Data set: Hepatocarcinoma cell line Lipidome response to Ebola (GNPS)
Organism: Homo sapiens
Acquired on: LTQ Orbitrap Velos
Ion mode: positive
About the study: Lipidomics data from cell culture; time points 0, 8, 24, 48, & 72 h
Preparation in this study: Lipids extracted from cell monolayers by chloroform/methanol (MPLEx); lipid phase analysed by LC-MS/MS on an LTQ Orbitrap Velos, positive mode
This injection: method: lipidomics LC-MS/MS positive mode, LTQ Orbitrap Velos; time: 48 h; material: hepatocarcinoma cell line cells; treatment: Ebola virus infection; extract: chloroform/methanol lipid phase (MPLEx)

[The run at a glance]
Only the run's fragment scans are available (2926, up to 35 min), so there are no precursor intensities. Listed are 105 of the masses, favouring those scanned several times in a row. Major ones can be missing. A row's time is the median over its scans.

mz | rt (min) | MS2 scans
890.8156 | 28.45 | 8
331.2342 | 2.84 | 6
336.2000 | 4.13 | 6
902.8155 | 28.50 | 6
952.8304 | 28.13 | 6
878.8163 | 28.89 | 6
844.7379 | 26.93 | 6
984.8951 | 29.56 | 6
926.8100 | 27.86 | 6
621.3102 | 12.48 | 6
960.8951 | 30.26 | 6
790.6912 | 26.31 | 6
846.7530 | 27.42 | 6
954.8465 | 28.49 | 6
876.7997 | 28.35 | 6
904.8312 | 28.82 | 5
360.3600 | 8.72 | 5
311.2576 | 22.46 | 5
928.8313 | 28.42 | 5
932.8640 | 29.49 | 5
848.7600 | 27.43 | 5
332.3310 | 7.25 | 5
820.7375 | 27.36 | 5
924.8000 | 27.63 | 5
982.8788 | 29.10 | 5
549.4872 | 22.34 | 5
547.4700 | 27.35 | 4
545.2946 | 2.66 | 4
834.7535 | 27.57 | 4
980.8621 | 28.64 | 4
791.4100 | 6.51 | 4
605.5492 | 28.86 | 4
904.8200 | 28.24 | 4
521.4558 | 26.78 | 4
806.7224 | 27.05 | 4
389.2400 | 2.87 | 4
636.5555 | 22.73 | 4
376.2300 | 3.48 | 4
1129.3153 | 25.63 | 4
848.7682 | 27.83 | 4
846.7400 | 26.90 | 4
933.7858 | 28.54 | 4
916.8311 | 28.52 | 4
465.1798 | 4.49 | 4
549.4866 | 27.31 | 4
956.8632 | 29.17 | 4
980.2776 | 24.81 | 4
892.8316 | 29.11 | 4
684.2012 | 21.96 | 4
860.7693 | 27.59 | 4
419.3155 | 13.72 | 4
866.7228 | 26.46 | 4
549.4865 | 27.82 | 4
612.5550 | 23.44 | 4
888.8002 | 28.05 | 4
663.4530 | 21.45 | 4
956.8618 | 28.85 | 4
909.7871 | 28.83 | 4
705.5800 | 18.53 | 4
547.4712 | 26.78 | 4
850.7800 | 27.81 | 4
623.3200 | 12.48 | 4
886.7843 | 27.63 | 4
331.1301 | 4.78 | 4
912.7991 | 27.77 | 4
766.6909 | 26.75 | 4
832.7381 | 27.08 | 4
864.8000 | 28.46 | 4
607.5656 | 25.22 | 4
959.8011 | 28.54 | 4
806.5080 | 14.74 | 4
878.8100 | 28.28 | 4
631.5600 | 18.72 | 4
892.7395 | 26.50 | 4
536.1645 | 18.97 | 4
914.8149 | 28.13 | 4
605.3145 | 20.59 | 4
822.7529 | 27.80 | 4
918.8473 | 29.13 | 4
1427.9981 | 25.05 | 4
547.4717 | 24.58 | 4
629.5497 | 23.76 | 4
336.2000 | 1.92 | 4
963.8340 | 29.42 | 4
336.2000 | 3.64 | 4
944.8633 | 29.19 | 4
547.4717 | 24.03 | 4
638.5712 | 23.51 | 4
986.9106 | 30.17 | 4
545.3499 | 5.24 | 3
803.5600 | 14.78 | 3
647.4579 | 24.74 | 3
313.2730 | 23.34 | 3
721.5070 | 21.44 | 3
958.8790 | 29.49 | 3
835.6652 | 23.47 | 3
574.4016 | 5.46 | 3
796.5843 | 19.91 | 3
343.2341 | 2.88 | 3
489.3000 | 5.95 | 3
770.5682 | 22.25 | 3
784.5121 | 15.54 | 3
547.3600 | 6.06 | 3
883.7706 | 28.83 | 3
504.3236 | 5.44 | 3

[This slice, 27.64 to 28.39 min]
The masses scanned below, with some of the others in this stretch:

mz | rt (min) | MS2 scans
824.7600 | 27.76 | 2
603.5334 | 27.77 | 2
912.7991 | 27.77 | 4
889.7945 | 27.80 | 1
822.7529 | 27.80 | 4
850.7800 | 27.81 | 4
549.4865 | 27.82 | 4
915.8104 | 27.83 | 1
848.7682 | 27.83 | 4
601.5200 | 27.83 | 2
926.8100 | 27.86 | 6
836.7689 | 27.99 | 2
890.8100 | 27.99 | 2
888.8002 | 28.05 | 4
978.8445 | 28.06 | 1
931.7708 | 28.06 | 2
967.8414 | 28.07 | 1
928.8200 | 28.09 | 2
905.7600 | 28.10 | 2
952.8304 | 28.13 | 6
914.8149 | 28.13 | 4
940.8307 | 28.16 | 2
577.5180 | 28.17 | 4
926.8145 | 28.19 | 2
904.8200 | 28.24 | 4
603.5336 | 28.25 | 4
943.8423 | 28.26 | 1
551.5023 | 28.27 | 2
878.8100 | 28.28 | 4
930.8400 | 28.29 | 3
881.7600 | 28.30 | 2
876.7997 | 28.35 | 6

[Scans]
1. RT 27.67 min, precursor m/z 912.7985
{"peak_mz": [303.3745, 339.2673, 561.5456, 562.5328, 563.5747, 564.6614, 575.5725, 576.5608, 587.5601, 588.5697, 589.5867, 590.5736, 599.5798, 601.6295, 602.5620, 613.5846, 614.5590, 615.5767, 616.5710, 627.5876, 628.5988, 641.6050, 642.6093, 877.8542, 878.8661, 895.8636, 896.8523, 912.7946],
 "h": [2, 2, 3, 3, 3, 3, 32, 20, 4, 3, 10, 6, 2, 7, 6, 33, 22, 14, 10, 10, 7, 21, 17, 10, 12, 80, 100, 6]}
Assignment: Best ion formula, uncertain: C58H106NO6+. This scan alone may not settle the call. Much of the strong signal is not assigned to this ion.

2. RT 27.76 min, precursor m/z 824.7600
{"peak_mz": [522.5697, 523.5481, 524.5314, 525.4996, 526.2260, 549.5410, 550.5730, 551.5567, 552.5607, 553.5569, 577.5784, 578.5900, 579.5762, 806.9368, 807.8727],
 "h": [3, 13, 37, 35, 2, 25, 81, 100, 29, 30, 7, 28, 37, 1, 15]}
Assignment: Composition C51H100NO6+; not identified further. What was isolated is the M+2 isotope of that ion.

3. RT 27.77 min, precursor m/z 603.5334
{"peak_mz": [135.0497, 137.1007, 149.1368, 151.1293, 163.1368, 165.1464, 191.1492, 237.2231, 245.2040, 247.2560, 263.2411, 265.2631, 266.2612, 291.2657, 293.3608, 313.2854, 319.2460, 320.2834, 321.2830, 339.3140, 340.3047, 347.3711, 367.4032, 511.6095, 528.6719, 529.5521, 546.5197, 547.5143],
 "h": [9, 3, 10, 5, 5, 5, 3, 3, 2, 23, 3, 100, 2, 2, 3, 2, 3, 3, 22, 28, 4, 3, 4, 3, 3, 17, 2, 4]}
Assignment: Best ion formula, uncertain: C39H71O4+. This scan alone may not settle the call. Much of the strong signal is not assigned to this ion.

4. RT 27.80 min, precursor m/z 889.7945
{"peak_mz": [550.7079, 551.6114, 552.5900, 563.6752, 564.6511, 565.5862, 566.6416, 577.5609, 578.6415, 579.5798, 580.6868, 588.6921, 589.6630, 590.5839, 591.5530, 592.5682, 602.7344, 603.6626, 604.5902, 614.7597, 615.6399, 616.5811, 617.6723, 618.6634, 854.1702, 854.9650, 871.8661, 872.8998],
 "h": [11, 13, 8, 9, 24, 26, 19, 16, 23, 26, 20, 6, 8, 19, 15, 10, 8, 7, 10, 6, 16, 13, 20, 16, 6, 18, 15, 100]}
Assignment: Best ion formula, uncertain: C55H105N2O6+. Another ion of the same compound would help confirm this.

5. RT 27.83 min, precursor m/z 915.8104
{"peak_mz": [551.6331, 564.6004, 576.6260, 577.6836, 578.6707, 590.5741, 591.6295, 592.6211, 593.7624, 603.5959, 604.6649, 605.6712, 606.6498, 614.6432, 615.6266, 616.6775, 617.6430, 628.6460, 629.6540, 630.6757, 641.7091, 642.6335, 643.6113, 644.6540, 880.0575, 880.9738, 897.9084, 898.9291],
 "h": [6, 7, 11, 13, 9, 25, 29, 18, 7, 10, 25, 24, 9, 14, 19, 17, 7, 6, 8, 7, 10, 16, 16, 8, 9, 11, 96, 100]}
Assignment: Best ion formula, uncertain: C57H107N2O6+. Another ion of the same compound would help confirm this.

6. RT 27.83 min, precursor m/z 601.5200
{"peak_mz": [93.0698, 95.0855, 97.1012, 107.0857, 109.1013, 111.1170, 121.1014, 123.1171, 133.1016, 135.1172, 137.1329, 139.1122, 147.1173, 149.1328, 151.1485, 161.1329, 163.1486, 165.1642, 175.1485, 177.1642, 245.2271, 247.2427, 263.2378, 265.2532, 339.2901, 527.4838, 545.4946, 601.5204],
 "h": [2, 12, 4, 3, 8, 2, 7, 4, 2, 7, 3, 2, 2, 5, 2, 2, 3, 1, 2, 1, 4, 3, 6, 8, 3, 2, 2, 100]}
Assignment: Ion C39H69O4+, likely [M+H-H2O]+ of C39H70O5; structure open.
Peaks: 93.0698 = C7H9+; 95.0855 = C7H11+; 97.1012 = C7H13+; 107.0857 = C8H11+; 109.1013 = C8H13+; 111.1170 = C8H15+; 121.1014 = C9H13+; 123.1171 = C9H15+; 133.1016 = C10H13+; 135.1172 = C10H15+; 137.1329 = C10H17+; 139.1122 = C9H15O+; 147.1173 = C11H15+; 149.1328 = C11H17+; 151.1485 = C11H19+; 161.1329 = C12H17+; 163.1486 = C12H19+; 165.1642 = C12H21+; 175.1485 = C13H19+; 177.1642 = C13H21+; 245.2271 = C18H29+; 247.2427 = C18H31+; 263.2378 = C18H31O+; 265.2532 = C18H33O+; 339.2901 = C21H39O3+; 527.4838 = C36H63O2+ loss of C3H6O2; 545.4946 = C36H65O3+ loss of C3H4O; 601.5204 = precursor

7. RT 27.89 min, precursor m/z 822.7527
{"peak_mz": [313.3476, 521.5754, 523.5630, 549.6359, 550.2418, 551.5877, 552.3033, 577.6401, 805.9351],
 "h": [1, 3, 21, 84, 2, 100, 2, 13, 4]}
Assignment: Composition C51H100NO6+; not identified further. This scan alone may not settle the call.

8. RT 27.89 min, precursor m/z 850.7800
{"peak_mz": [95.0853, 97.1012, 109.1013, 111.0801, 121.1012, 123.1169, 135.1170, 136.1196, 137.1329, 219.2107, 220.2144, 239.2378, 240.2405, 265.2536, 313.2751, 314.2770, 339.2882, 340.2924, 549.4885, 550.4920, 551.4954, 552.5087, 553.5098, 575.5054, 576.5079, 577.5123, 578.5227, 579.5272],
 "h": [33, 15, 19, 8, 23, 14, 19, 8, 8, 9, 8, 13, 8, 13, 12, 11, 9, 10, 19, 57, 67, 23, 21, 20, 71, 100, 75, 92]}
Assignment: Low-mass fragments fit 137.1329 C10H17+, 135.1170 C10H15+, 123.1169 C9H15+, 121.1012 C9H13+, 111.0801 C7H11O+, 109.1013 C8H13+, 97.1012 C7H13+, 95.0853 C7H11+. No formula scored well. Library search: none.

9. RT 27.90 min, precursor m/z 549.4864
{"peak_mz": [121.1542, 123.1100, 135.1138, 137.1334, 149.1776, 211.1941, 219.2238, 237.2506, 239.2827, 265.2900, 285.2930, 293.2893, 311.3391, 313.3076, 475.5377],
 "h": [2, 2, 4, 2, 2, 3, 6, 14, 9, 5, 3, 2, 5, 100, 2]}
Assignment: Composition C35H65O4+; not identified further. This scan alone may not settle the call.

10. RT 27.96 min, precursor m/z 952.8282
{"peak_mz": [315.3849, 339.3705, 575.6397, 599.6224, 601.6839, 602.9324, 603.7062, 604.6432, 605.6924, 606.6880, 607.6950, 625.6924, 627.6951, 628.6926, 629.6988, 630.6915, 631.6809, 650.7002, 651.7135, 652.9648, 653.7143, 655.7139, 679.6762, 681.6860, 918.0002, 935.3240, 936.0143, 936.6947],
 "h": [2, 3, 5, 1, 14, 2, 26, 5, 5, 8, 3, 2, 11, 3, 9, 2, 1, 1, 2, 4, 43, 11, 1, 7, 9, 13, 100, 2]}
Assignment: Best ion formula, uncertain: C61H110NO6+. This scan alone may not settle the call. Much of the strong signal is not assigned to this ion.

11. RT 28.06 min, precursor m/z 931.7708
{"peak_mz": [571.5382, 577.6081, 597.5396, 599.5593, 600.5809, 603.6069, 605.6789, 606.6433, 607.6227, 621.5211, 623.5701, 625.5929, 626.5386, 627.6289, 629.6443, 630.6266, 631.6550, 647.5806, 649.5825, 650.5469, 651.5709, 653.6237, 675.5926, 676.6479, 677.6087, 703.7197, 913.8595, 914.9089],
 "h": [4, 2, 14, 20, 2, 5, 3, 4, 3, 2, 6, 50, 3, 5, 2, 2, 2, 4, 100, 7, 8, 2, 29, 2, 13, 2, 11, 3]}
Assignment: Composition C59H104NaO6+; not identified further. This scan alone may not settle the call.

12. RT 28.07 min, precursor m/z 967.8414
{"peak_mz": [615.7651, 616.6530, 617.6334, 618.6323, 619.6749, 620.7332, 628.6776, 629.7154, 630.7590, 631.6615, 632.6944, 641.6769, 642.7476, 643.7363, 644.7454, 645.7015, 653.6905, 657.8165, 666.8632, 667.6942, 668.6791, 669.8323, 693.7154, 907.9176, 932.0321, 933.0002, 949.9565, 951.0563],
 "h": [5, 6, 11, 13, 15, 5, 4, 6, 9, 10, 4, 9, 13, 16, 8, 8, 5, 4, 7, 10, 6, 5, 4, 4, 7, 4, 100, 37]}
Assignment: Best ion formula, uncertain: C61H111N2O6+. Another ion of the same compound would help confirm this. Much of the strong signal is not assigned to this ion.

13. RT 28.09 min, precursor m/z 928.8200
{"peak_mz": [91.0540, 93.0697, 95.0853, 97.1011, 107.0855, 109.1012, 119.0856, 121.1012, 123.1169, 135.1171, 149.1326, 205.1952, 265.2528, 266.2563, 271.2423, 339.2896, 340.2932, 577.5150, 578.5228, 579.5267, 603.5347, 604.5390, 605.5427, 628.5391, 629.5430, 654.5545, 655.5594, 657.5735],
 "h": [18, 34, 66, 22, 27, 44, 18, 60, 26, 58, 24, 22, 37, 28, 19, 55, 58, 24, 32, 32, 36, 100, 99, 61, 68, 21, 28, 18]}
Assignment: Best ion formula, uncertain: C59H108NO6+. What was isolated is the M+2 isotope of that ion.

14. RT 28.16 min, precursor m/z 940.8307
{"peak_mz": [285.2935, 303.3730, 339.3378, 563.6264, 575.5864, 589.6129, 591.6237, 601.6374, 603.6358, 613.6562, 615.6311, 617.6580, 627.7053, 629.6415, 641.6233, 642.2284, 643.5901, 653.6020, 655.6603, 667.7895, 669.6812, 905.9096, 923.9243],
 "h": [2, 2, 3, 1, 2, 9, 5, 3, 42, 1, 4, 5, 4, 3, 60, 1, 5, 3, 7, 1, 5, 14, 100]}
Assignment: Best ion formula, uncertain: C60H110NO6+. This scan alone may not settle the call. Much of the strong signal is not assigned to this ion.

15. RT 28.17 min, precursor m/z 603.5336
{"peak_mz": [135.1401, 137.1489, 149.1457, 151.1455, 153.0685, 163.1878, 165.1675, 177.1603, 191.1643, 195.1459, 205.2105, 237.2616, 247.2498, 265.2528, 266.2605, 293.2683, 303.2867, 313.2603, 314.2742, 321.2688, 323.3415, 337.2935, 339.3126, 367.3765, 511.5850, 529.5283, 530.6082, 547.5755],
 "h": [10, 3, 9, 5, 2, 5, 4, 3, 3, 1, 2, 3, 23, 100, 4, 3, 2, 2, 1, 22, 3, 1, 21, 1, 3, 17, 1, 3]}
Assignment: Best ion formula, uncertain: C39H71O4+.
Peaks: 265.2528 = C18H33O+

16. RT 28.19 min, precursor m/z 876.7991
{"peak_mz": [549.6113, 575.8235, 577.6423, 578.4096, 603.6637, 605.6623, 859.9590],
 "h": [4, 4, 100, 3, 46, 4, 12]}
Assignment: Best ion formula, uncertain: C55H106NO6+. This scan alone may not settle the call.

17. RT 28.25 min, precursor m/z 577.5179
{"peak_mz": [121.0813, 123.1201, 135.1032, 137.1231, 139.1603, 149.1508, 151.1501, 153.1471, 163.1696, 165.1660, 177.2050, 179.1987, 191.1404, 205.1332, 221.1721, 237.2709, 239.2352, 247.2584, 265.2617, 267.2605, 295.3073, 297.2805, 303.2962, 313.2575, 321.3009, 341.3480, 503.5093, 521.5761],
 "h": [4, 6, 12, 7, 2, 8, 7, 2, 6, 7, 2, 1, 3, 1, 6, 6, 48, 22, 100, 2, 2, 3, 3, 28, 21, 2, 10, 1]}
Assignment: Composition C37H69O4+; not identified further. This scan alone may not settle the call.

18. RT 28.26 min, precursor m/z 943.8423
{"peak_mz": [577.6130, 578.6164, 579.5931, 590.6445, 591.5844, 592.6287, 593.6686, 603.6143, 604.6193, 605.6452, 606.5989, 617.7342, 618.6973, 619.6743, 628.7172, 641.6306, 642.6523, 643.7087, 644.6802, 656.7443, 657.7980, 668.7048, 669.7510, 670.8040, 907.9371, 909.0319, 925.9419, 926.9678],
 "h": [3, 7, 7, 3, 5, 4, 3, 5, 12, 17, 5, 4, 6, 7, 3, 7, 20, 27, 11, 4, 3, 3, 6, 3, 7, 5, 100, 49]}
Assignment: Best ion formula, uncertain: C59H111N2O6+. Another ion of the same compound would help confirm this. Much of the strong signal is not assigned to this ion.

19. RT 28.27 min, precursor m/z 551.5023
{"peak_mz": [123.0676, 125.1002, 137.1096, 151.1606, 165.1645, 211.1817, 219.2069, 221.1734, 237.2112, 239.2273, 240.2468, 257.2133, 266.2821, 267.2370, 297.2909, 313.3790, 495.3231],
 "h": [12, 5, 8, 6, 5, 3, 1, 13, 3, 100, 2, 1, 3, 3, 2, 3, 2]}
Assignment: Best ion formula, uncertain: C35H67O4+. This scan alone may not settle the call.

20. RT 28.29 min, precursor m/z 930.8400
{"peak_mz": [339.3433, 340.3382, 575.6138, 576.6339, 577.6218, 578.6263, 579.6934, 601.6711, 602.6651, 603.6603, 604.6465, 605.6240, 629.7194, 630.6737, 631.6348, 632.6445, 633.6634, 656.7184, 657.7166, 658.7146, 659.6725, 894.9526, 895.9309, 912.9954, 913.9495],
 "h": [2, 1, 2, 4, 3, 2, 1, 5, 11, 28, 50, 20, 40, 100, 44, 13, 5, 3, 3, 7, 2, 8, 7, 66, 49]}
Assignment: Best ion formula, uncertain: C59H110NO6+. What was isolated is the M+2 isotope of that ion.

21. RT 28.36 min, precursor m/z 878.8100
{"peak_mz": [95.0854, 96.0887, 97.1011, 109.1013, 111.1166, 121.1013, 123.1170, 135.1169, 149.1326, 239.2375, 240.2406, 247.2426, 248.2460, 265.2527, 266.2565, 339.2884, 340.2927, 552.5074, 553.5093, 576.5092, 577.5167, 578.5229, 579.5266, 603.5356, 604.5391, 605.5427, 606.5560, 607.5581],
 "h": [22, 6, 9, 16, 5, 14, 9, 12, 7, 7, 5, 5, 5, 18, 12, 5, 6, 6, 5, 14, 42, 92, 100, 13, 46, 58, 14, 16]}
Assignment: Best ion formula, uncertain: C55H106NO6+. What was isolated is the M+2 isotope of that ion.

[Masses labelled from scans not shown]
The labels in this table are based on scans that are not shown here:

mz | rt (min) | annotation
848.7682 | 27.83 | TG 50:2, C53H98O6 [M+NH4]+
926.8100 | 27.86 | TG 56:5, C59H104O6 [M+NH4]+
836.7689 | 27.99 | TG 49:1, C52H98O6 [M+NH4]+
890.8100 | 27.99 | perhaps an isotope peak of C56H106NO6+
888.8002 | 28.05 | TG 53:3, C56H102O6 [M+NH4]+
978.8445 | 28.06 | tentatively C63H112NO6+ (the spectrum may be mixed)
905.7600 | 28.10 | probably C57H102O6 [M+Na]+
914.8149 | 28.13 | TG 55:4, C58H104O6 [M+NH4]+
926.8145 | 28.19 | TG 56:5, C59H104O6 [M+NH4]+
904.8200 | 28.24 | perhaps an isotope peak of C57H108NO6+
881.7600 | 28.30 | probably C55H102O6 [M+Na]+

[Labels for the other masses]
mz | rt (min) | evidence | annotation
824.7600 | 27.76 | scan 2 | perhaps an isotope peak of C51H100NO6+
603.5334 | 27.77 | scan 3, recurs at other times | tentatively C39H71O4+ (the spectrum may be mixed) (perhaps background, or a peak's tail)
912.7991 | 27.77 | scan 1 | tentatively C58H106NO6+ (the spectrum may be mixed)
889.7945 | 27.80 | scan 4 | tentatively C55H105N2O6+
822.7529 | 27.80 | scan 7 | probably C51H100NO6+
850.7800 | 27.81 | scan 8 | unknown
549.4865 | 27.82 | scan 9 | probably C35H65O4+
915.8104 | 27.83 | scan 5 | tentatively C57H107N2O6+
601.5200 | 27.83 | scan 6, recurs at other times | probably C39H70O5 [M+H-H2O]+ (perhaps background, or a peak's tail)
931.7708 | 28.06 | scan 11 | probably C59H104NaO6+
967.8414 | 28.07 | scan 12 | tentatively C61H111N2O6+ (the spectrum may be mixed)
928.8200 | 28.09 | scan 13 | perhaps an isotope peak of C59H108NO6+
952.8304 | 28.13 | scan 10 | tentatively C61H110NO6+ (the spectrum may be mixed)
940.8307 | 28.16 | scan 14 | tentatively C60H110NO6+ (the spectrum may be mixed)
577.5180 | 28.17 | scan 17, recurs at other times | probably C37H69O4+ (perhaps background, or a peak's tail)
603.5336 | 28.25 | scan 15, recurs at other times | tentatively C39H71O4+ (perhaps background, or a peak's tail)
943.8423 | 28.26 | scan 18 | tentatively C59H111N2O6+ (the spectrum may be mixed)
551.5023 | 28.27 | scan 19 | tentatively C35H67O4+
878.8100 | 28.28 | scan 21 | perhaps an isotope peak of C55H106NO6+
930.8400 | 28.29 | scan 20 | perhaps an isotope peak of C59H110NO6+
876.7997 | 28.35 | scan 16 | tentatively C55H106NO6+